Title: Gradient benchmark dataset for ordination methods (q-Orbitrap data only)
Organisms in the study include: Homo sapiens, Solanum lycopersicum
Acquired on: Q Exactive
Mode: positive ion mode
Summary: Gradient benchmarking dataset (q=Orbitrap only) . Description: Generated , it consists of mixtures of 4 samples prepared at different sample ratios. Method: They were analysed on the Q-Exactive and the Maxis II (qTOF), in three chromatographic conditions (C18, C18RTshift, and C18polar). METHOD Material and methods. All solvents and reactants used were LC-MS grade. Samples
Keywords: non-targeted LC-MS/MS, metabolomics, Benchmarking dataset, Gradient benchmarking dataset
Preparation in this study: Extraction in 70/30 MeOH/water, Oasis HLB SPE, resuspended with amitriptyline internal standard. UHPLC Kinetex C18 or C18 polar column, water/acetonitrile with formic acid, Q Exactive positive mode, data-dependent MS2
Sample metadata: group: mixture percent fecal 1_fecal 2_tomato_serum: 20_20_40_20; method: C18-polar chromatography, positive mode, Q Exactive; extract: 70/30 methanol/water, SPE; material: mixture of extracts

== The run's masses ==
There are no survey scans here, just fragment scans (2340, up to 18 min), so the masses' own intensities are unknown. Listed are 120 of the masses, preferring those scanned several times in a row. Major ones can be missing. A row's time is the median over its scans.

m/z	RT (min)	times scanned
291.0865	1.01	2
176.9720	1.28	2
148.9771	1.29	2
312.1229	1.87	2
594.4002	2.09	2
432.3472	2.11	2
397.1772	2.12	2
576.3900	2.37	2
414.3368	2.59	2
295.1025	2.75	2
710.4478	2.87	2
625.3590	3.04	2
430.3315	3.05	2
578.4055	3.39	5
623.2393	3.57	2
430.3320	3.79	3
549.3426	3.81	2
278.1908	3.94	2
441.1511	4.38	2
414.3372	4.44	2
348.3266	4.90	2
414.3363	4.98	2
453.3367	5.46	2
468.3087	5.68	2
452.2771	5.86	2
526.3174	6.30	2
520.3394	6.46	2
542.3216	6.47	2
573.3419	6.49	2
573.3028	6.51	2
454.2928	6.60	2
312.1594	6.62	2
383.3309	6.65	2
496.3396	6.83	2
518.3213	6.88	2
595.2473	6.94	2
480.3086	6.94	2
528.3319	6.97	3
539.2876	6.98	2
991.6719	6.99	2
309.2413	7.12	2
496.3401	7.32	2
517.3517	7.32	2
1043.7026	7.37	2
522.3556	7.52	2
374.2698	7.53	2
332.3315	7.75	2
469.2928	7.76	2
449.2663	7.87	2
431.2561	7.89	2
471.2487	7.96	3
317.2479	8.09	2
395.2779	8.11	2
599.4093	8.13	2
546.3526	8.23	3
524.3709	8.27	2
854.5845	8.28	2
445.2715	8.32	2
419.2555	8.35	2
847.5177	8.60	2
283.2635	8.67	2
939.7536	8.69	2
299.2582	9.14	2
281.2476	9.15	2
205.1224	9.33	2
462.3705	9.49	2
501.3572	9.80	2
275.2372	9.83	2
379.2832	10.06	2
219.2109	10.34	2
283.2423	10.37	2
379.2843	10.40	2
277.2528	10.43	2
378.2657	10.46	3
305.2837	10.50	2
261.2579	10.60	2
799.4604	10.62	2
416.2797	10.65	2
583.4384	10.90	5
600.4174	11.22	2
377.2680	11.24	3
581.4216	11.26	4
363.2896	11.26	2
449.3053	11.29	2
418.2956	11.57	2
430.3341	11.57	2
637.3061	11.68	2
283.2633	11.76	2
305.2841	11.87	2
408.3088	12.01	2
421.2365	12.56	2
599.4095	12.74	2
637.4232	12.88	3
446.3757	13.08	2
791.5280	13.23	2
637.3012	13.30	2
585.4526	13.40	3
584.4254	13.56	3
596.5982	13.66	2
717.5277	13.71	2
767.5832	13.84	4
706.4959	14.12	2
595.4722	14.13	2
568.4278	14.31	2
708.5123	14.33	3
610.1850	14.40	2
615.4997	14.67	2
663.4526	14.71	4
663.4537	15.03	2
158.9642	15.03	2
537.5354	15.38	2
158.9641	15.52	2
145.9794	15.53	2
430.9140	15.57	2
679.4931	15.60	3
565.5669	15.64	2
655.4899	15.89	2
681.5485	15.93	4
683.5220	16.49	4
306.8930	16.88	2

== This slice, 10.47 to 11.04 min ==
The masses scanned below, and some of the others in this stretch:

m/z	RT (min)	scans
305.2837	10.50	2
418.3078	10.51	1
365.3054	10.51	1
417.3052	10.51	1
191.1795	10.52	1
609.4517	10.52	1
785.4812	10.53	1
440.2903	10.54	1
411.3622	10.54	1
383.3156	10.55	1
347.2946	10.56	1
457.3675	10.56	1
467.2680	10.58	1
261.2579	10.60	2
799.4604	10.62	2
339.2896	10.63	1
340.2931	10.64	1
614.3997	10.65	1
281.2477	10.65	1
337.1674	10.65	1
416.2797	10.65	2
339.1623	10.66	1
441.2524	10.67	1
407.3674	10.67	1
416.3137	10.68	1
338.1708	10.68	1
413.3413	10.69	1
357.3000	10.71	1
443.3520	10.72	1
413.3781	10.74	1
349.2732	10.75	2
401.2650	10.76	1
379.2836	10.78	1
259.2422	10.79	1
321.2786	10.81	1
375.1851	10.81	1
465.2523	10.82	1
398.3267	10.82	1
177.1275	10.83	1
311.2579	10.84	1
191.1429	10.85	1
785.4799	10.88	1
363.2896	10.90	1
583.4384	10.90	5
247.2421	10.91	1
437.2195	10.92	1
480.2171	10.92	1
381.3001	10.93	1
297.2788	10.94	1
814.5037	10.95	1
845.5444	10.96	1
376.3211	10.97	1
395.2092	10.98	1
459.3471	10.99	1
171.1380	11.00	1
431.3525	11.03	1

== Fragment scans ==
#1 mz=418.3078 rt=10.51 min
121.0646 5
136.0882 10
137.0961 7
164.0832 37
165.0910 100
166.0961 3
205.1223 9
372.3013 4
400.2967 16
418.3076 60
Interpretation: Precursor loses H2O to 400.2967. Tentative formulas, best first: C24H40N3O3+, score 0.64. If right, neutral C24H39N3O3, [M+H]+. If C24H40N3O3+: fragments: 400.2967 C24H38N3O2+, 372.3013 C23H38N3O+, 205.1223 C13H17O2+, 165.0910 C10H13O2+, 137.0961 C9H13O+, 121.0646 C8H9O+. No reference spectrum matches.

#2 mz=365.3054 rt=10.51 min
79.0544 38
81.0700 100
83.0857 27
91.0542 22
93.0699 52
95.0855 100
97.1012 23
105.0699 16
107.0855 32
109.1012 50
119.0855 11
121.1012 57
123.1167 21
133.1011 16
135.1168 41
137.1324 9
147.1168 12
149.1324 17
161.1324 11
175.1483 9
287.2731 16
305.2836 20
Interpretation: Composition C23H41O3+; not identified further.
Assigned peaks:
  305.2836 C21H37O+ (loss of C2H4O2)
  287.2731 C21H35+ (loss of C2H6O3)
  175.1483 C13H19+ (loss of C10H22O3)
  161.1324 C12H17+
  149.1324 C11H17+
  147.1168 C11H15+
  137.1324 C10H17+
  133.1011 C10H13+
  123.1167 C9H15+
  119.0855 C9H11+
  109.1012 C8H13+
  107.0855 C8H11+
  105.0699 C8H9+
  97.1012 C7H13+
  95.0855 C7H11+
  93.0699 C7H9+
  91.0542 C7H7+
  83.0857 C6H11+
  81.0700 C6H9+
  79.0544 C6H7+

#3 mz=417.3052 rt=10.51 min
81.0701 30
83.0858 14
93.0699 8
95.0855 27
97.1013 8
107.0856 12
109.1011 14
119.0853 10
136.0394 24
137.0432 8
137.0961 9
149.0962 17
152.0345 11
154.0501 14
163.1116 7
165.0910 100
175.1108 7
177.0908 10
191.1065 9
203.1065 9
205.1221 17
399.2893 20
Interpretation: Fragments with one fitting formula: 165.0910 C10H13O2+, 163.1116 C11H15O+, 154.0501 C7H8NO3+, 149.0962 C10H13O+, 137.0961 C9H13O+, 119.0853 C9H11+, 109.1011 C8H13+, 107.0856 C8H11+, 97.1013 C7H13+, 95.0855 C7H11+, 93.0699 C7H9+, 83.0858 C6H11+, 81.0701 C6H9+. No formula scored well. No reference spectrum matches.

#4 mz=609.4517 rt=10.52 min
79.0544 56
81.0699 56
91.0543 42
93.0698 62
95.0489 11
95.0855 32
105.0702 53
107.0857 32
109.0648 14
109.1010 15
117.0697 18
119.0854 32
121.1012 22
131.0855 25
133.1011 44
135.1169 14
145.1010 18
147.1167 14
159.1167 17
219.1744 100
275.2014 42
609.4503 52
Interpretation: Best ion formula, uncertain: C39H61O5+.
Assigned peaks:
  609.4503 precursor
  275.2014 C18H27O2+
  219.1744 C15H23O+
  159.1167 C12H15+
  147.1167 C11H15+
  145.1010 C11H13+
  133.1011 C10H13+
  131.0855 C10H11+
  119.0854 C9H11+
  117.0697 C9H9+
  109.1010 C8H13+
  109.0648 C7H9O+
  107.0857 C8H11+
  105.0702 C8H9+
  95.0855 C7H11+
  95.0489 C6H7O+
  93.0698 C7H9+
  91.0543 C7H7+
  81.0699 C6H9+
  79.0544 C6H7+

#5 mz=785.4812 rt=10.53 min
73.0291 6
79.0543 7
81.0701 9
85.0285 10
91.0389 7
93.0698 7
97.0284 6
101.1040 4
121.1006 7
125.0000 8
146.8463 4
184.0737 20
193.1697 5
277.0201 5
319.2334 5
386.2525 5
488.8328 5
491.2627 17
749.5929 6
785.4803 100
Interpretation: Fragments with one fitting formula: 97.0284 C5H5O2+, 93.0698 C7H9+, 91.0389 C3H7O3+, 85.0285 C4H5O2+, 81.0701 C6H9+, 79.0543 C6H7+. No formula scored well. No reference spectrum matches.

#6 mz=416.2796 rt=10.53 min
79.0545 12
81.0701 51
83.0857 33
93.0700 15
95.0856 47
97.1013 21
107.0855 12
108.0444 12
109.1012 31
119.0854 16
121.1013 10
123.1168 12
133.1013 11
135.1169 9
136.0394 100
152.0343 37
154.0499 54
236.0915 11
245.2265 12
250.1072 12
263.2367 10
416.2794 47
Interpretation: Ion C25H38NO4+, likely [M+H]+ of C25H37NO4; structure open. Likely class: Benzene and substituted derivatives.
Assigned peaks:
  416.2794 precursor
  263.2367 C18H31O+ (loss of C7H7NO3)
  250.1072 C13H16NO4+ (loss of C12H22)
  245.2265 C18H29+ (loss of C7H9NO4)
  236.0915 C12H14NO4+ (loss of C13H24)
  154.0499 C7H8NO3+
  152.0343 C7H6NO3+
  136.0394 C7H6NO2+
  133.1013 C10H13+
  123.1168 C9H15+
  119.0854 C9H11+
  109.1012 C8H13+
  108.0444 C6H6NO+
  107.0855 C8H11+
  97.1013 C7H13+
  95.0856 C7H11+
  93.0700 C7H9+
  83.0857 C6H11+
  81.0701 C6H9+
  79.0545 C6H7+

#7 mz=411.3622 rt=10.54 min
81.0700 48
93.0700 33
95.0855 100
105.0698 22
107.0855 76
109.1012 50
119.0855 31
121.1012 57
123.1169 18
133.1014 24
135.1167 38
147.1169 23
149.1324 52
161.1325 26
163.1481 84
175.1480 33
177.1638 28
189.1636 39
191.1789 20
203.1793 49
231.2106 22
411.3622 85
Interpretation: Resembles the [M+H-H2O]+ spectrum of Katonic acid methyl ester (COC(=O)C1(C)CCC2(C)CCC3(C)C(=CCC4C5(C)CCC(O)C(C)(C)C5CCC43C)C2C1, m/z 453.3727); the precursor differs by -C2H2O. That gives C29H47O+. The link is tentative.
Assigned peaks:
  411.3622 precursor
  231.2106 C17H27+ (loss of C12H20O)
  203.1793 C15H23+
  191.1789 C14H23+
  189.1636 C14H21+
  177.1638 C13H21+
  175.1480 C13H19+
  163.1481 C12H19+
  161.1325 C12H17+
  149.1324 C11H17+
  147.1169 C11H15+
  133.1014 C10H13+
  123.1169 C9H15+
  119.0855 C9H11+
  109.1012 C8H13+
  107.0855 C8H11+
  105.0698 C8H9+
  95.0855 C7H11+
  93.0700 C7H9+
  81.0700 C6H9+

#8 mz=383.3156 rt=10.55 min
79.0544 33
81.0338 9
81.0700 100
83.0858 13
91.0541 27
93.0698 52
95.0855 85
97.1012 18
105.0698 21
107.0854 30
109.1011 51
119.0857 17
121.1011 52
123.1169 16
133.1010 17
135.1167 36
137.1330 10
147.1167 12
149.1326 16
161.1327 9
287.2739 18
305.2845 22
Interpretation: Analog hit: Avocadene 2-acetate | C=CCCCCCCCCCCCC(O)CC(CO)OC(C)=O | [M+H]+ | delta +54.0470 | +C4H6. Ion C23H43O4+, neutral C23H42O4. Treat the relationship as a lead only.
Assigned peaks:
  305.2845 C21H37O+ (loss of C2H6O3)
  287.2739 C21H35+
  161.1327 C12H17+
  149.1326 C11H17+
  147.1167 C11H15+
  137.1330 C10H17+
  133.1010 C10H13+
  123.1169 C9H15+
  109.1011 C8H13+
  107.0854 C8H11+
  105.0698 C8H9+
  97.1012 C7H13+
  95.0855 C7H11+
  93.0698 C7H9+
  91.0541 C7H7+
  83.0858 C6H11+
  81.0700 C6H9+
  79.0544 C6H7+

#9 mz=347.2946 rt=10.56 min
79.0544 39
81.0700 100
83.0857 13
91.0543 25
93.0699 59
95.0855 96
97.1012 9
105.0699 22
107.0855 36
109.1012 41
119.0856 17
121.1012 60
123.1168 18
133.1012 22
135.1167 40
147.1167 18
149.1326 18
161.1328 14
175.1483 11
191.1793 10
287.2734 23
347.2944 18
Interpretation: Appears at about the same time as scan 8, and together they fit one molecule, C23H42O4, as [M+H]+ there and [M+H-2H2O]+ here. Without that clue: A weak lead: FA 23:4, C23H38O2, [M+H]+.
Assigned peaks:
  347.2944 precursor
  287.2734 C21H35+ (loss of C2H4O2)
  191.1793 C14H23+ (loss of C9H16O2)
  175.1483 C13H19+ (loss of C10H20O2)
  161.1328 C12H17+ (loss of C11H22O2)
  149.1326 C11H17+ (loss of C12H22O2)
  147.1167 C11H15+
  133.1012 C10H13+
  123.1168 C9H15+
  119.0856 C9H11+
  109.1012 C8H13+
  107.0855 C8H11+
  105.0699 C8H9+
  97.1012 C7H13+
  95.0855 C7H11+
  93.0699 C7H9+
  91.0543 C7H7+
  83.0857 C6H11+
  81.0700 C6H9+
  79.0544 C6H7+

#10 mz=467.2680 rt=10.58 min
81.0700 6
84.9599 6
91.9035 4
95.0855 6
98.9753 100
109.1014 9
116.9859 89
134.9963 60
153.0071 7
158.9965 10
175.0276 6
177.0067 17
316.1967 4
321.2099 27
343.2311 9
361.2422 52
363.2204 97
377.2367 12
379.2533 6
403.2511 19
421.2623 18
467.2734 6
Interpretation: Precursor loses CH2O2 to 421.2623, CH2O2 + H2O to 403.2511, C6H10O4 to 321.2099. Fragments with one fitting formula: 109.1014 C8H13+, 95.0855 C7H11+, 81.0700 C6H9+. No formula scored well. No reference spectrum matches.

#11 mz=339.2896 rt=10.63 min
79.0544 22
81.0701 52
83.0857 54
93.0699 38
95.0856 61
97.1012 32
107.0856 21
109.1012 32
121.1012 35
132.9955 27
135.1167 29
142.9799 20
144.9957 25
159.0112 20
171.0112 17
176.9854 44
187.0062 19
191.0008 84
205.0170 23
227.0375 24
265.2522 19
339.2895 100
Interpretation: Composition C21H39O3+; not identified further. Likely class: Glycerolipids. A better scan would help confirm this.
Assigned peaks:
  339.2895 precursor
  265.2522 C18H33O+ (loss of C3H6O2)
  109.1012 C8H13+
  107.0856 C8H11+
  97.1012 C7H13+
  95.0856 C7H11+
  93.0699 C7H9+
  83.0857 C6H11+
  81.0701 C6H9+
  79.0544 C6H7+

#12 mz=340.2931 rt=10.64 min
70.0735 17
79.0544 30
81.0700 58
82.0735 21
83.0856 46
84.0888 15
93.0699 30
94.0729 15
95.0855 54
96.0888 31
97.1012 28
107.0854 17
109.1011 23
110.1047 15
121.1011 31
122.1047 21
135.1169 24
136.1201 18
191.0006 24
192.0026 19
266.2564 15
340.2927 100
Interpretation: Likely the lipid MG 18:1 (C21H40O4, [M+H-H2O]+). What was isolated is the M+1 isotope of that ion.

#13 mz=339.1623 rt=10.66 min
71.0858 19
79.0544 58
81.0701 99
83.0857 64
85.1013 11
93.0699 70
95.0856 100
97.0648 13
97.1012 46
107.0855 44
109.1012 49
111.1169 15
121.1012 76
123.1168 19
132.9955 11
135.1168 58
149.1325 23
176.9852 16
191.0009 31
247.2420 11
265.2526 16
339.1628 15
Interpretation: Tentative formulas, best first: C18H27O4S+, score 0.56; C21H24ClN2+, score 0.41. If C18H27O4S+: assigned product ions: 149.1325 C11H17+, 132.9955 C4H5O3S+, 123.1168 C9H15+, 111.1169 C8H15+, 109.1012 C8H13+, 107.0855 C8H11+, 97.1012 C7H13+, 97.0648 C6H9O+, 95.0856 C7H11+, 93.0699 C7H9+, 85.1013 C6H13+, 83.0857 C6H11+, 81.0701 C6H9+, 79.0544 C6H7+, 71.0858 C5H11+. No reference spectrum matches.

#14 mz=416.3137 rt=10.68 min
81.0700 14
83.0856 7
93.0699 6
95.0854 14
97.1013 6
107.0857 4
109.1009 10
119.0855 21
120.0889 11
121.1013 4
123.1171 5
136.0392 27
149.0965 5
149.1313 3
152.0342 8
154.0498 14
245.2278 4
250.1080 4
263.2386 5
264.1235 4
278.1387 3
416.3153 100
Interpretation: Fragments with one fitting formula: 154.0498 C7H8NO3+, 149.0965 C10H13O+, 123.1171 C9H15+, 119.0855 C9H11+, 109.1009 C8H13+, 107.0857 C8H11+, 97.1013 C7H13+, 95.0854 C7H11+, 93.0699 C7H9+, 83.0856 C6H11+, 81.0700 C6H9+. No formula scored well. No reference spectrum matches.

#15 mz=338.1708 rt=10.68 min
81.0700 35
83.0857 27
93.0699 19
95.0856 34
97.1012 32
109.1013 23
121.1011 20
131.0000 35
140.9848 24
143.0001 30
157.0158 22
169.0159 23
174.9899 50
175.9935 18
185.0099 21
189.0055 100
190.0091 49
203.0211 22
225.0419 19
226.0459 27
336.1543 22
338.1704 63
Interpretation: Fragments with one fitting formula: 109.1013 C8H13+, 97.1012 C7H13+, 95.0856 C7H11+, 93.0699 C7H9+, 83.0857 C6H11+, 81.0700 C6H9+. No formula scored well. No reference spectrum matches.

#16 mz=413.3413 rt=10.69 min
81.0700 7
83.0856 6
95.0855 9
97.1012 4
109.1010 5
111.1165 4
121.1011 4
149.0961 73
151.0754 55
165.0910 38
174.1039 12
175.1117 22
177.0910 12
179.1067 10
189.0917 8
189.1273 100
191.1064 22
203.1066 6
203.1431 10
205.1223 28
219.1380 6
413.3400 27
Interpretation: Tentative formulas, best first: C28H45O2+, score 0.88. If C28H45O2+: assigned product ions: 219.1380 C14H19O2+, 205.1223 C13H17O2+, 203.1431 C14H19O+, 203.1066 C13H15O2+, 191.1064 C12H15O2+, 189.1273 C13H17O+, 189.0917 C12H13O2+, 179.1067 C11H15O2+, 177.0910 C11H13O2+, 175.1117 C12H15O+, 165.0910 C10H13O2+, 151.0754 C9H11O2+, 149.0961 C10H13O+, 109.1010 C8H13+, 97.1012 C7H13+, 95.0855 C7H11+, 83.0856 C6H11+, 81.0700 C6H9+. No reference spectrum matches.

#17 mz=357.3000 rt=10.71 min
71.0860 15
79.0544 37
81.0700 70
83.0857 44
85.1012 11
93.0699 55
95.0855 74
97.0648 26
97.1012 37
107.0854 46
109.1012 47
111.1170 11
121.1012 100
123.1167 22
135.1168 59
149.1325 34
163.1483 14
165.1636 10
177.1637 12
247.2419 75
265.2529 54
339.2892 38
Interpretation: C21H40O4, seen as [M+H]+: MG 18:1. Double-bond position and branching are not determined. Compound class: monoacylglycerol.
Assigned peaks:
  339.2892 C21H39O3+ (loss of H2O)
  265.2529 C18H33O+ (loss of C3H8O3)
  247.2419 C18H31+
  165.1636 C12H21+ (loss of C9H20O4)
  163.1483 C12H19+
  149.1325 C11H17+
  123.1167 C9H15+
  111.1170 C8H15+
  109.1012 C8H13+
  107.0854 C8H11+
  97.1012 C7H13+
  97.0648 C6H9O+
  95.0855 C7H11+
  93.0699 C7H9+
  85.1012 C6H13+
  83.0857 C6H11+
  81.0700 C6H9+
  79.0544 C6H7+

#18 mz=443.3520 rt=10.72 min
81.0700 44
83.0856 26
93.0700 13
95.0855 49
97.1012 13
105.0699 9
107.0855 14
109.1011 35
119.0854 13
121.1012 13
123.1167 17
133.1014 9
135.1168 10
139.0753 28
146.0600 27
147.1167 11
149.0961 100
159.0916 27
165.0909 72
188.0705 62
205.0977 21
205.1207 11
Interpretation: Best ion formula, uncertain: C29H47O3+. Another ion of the same compound would help confirm this.
Assigned peaks:
  165.0909 C10H13O2+
  149.0961 C10H13O+
  147.1167 C11H15+
  139.0753 C8H11O2+
  133.1014 C10H13+
  123.1167 C9H15+
  119.0854 C9H11+
  109.1011 C8H13+
  107.0855 C8H11+
  105.0699 C8H9+
  97.1012 C7H13+
  95.0855 C7H11+
  93.0700 C7H9+
  83.0856 C6H11+
  81.0700 C6H9+

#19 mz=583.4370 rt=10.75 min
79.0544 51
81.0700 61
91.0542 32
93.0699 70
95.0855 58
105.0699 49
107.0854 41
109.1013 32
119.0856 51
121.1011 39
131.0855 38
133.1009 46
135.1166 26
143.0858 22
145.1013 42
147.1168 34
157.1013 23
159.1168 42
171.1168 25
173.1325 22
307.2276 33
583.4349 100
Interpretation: Tentative formulas, best first: C37H59O5+, score 0.70. If C37H59O5+: assigned ions: 307.2276 C19H31O3+, 173.1325 C13H17+, 171.1168 C13H15+, 159.1168 C12H15+, 157.1013 C12H13+, 147.1168 C11H15+, 145.1013 C11H13+, 143.0858 C11H11+, 133.1009 C10H13+, 131.0855 C10H11+, 119.0856 C9H11+, 109.1013 C8H13+, 107.0854 C8H11+, 105.0699 C8H9+, 95.0855 C7H11+, 93.0699 C7H9+, 91.0542 C7H7+, 81.0700 C6H9+, 79.0544 C6H7+. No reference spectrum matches.

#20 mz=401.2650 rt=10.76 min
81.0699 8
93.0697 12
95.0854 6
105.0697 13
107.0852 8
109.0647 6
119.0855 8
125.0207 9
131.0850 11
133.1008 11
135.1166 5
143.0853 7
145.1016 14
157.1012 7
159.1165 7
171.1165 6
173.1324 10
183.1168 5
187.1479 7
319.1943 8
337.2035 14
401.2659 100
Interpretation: Appears at about the same time as scan 17, and the two masses fit one molecule, C21H40O4, as [M+H]+ there and [M+2Na-H]+ here. From this scan alone: Best ion formula, uncertain: C23H38NaO4+. Another ion of the same compound would help confirm this.
Assigned peaks:
  401.2659 precursor
  187.1479 C14H19+
  183.1168 C14H15+
  173.1324 C13H17+
  171.1165 C13H15+
  159.1165 C12H15+
  157.1012 C12H13+
  145.1016 C11H13+
  143.0853 C11H11+
  133.1008 C10H13+
  131.0850 C10H11+
  125.0207 C4H6NaO3+
  119.0855 C9H11+
  109.0647 C7H9O+
  107.0852 C8H11+
  105.0697 C8H9+
  95.0854 C7H11+
  93.0697 C7H9+
  81.0699 C6H9+

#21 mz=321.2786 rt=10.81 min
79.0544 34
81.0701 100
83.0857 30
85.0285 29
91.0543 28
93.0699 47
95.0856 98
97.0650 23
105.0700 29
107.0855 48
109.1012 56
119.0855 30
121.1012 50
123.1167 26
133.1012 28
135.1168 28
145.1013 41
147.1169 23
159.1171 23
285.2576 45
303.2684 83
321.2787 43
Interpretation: A weak lead: FA 21:3, C21H36O2, [M+H]+.
Assigned peaks:
  321.2787 precursor
  303.2684 C21H35O+ (loss of H2O)
  285.2576 C21H33+ (loss of 2 H2O)
  159.1171 C12H15+
  147.1169 C11H15+ (loss of C10H22O2)
  145.1013 C11H13+
  133.1012 C10H13+ (loss of C11H24O2)
  123.1167 C9H15+ (loss of C12H22O2)
  119.0855 C9H11+
  109.1012 C8H13+
  107.0855 C8H11+
  105.0700 C8H9+
  97.0650 C6H9O+
  95.0856 C7H11+
  93.0699 C7H9+
  91.0543 C7H7+
  85.0285 C4H5O2+
  83.0857 C6H11+
  81.0701 C6H9+
  79.0544 C6H7+

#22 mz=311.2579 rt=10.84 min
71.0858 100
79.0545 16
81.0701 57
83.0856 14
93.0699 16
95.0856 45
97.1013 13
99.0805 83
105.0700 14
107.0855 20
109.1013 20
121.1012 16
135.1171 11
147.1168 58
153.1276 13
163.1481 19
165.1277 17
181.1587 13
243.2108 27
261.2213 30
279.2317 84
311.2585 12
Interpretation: A weak lead: FA 18:2;O methyl ester, C19H34O3, [M+H]+.
Assigned peaks:
  311.2585 precursor
  279.2317 C18H31O2+ (loss of CH4O)
  261.2213 C18H29O+
  243.2108 C18H27+
  181.1587 C12H21O+ (loss of C7H14O2)
  165.1277 C11H17O+ (loss of C8H18O2)
  163.1481 C12H19+ (loss of C7H16O3)
  153.1276 C10H17O+ (loss of C9H18O2)
  147.1168 C11H15+
  109.1013 C8H13+
  107.0855 C8H11+
  105.0700 C8H9+
  99.0805 C6H11O+
  97.1013 C7H13+
  95.0856 C7H11+
  93.0699 C7H9+
  83.0856 C6H11+
  81.0701 C6H9+
  79.0545 C6H7+
  71.0858 C5H11+

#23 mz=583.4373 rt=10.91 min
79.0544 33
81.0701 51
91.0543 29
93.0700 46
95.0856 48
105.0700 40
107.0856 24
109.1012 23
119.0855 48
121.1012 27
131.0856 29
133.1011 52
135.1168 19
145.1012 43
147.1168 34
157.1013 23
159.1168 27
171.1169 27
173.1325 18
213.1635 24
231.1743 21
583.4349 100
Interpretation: Tentative formulas, best first: C37H59O5+, score 0.83. If C37H59O5+: peaks explained: 231.1743 C16H23O+, 213.1635 C16H21+, 173.1325 C13H17+, 171.1169 C13H15+, 159.1168 C12H15+, 157.1013 C12H13+, 147.1168 C11H15+, 145.1012 C11H13+, 133.1011 C10H13+, 131.0856 C10H11+, 119.0855 C9H11+, 109.1012 C8H13+, 107.0856 C8H11+, 105.0700 C8H9+, 95.0856 C7H11+, 93.0700 C7H9+, 91.0543 C7H7+, 81.0701 C6H9+, 79.0544 C6H7+. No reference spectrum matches.

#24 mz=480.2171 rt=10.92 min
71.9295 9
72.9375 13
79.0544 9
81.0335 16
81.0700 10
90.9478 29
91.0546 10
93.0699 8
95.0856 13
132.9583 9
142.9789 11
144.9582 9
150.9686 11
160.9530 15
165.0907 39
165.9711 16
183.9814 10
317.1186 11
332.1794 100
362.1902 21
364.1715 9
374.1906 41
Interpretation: Fragments with one fitting formula: 95.0856 C7H11+, 93.0699 C7H9+, 91.0546 C7H7+, 81.0700 C6H9+, 81.0335 C5H5O+, 79.0544 C6H7+. No formula scored well. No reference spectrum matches.

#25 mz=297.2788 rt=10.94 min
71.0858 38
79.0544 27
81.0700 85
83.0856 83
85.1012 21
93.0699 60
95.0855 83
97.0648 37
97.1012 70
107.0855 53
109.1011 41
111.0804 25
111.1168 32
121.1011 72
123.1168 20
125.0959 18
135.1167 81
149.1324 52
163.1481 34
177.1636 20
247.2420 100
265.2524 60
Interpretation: A weak lead: FA 18:1 methyl ester, C19H36O2, [M+H]+.
Assigned peaks:
  265.2524 C18H33O+ (loss of CH4O)
  247.2420 C18H31+
  163.1481 C12H19+
  149.1324 C11H17+
  125.0959 C8H13O+ (loss of C11H24O)
  123.1168 C9H15+ (loss of C10H22O2)
  111.1168 C8H15+ (loss of C11H22O2)
  111.0804 C7H11O+ (loss of C12H26O)
  109.1011 C8H13+ (loss of C11H24O2)
  107.0855 C8H11+
  97.1012 C7H13+
  97.0648 C6H9O+
  95.0855 C7H11+
  93.0699 C7H9+
  85.1012 C6H13+
  83.0856 C6H11+
  81.0700 C6H9+
  79.0544 C6H7+
  71.0858 C5H11+

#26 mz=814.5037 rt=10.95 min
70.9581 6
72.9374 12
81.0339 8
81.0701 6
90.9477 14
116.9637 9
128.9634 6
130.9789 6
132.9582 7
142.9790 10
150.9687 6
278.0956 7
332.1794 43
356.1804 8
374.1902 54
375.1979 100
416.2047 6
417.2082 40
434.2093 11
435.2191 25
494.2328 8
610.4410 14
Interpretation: Fragments with one fitting formula: 81.0701 C6H9+, 81.0339 C5H5O+. No formula scored well. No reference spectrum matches.

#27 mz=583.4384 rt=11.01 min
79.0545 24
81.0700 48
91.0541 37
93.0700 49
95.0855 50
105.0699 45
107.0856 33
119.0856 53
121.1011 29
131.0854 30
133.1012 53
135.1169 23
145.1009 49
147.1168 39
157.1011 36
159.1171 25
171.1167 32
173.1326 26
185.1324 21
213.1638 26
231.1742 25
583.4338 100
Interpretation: Fragments with one fitting formula: 173.1326 C13H17+, 171.1167 C13H15+, 159.1171 C12H15+, 157.1011 C12H13+, 147.1168 C11H15+, 145.1009 C11H13+, 133.1012 C10H13+, 131.0854 C10H11+, 119.0856 C9H11+, 107.0856 C8H11+, 105.0699 C8H9+, 95.0855 C7H11+, 93.0700 C7H9+, 91.0541 C7H7+, 81.0700 C6H9+, 79.0545 C6H7+. No formula scored well. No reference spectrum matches.

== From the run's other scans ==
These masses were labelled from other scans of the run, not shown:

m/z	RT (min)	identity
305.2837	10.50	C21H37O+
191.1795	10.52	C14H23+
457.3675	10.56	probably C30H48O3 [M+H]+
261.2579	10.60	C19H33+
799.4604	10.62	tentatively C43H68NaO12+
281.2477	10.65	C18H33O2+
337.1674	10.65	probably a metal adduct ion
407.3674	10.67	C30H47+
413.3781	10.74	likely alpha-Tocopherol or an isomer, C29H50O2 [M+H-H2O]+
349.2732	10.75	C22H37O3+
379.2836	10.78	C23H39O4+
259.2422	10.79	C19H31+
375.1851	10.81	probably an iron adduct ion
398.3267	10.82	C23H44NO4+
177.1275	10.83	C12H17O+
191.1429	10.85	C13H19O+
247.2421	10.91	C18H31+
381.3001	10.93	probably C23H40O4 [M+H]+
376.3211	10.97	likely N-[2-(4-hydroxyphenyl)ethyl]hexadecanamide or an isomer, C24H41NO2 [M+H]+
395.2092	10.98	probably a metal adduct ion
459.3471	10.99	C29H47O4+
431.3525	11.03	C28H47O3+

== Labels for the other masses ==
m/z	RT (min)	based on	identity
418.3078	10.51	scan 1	unassigned
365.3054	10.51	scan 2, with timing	probably [M+H-H2O]+ of the molecule that gives 383.3156 (C23H42O4)
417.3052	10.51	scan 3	unassigned
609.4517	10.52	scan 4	tentatively C39H61O5+
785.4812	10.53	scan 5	unassigned
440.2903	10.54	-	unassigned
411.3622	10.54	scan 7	C29H47O+
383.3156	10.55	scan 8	probably C23H42O4 [M+H]+
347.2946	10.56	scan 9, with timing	tentatively FA 23:4, C23H38O2 [M+H]+, though it may just be [M+H-2H2O]+ of the molecule that gives 383.3156 (C23H42O4)
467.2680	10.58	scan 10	unassigned
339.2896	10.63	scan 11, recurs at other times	probably C21H39O3+ (perhaps background, or a peak's tail)
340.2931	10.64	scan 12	perhaps an isotope peak of C21H39O3+
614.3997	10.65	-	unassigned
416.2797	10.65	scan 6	probably C25H37NO4 [M+H]+
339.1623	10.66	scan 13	unassigned
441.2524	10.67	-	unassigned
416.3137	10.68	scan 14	unassigned
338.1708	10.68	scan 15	unassigned
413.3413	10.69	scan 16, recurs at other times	unassigned (perhaps background, or a peak's tail)
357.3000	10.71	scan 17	putatively MG 18:1, C21H40O4 [M+H]+
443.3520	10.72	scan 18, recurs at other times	tentatively C29H47O3+ (perhaps background, or a peak's tail)
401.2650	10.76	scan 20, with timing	tentatively C23H38NaO4+, though it may just be [M+2Na-H]+ of the molecule that gives 357.3000 (putatively MG 18:1)
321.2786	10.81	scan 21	tentatively FA 21:3, C21H36O2 [M+H]+
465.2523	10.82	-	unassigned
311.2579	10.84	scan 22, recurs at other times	tentatively FA 18:2;O methyl ester, C19H34O3 [M+H]+ (perhaps background, or a peak's tail)
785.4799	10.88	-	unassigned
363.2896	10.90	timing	probably [M+H-H2O]+ of the molecule that gives 381.3001 (C23H40O4)
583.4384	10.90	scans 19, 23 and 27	unassigned
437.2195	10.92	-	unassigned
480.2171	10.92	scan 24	unassigned
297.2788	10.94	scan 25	tentatively FA 18:1 methyl ester, C19H36O2 [M+H]+
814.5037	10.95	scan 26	unassigned
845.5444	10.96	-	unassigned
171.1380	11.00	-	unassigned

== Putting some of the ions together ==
- At 10.55 min, 2 masses probably come from one molecule, C23H42O4: 383.3156 [M+H]+ and 365.3054 [M+H-H2O]+.
- At 10.93 min, 2 masses probably come from one molecule, C23H40O4: 381.3001 [M+H]+ and 363.2896 [M+H-H2O]+.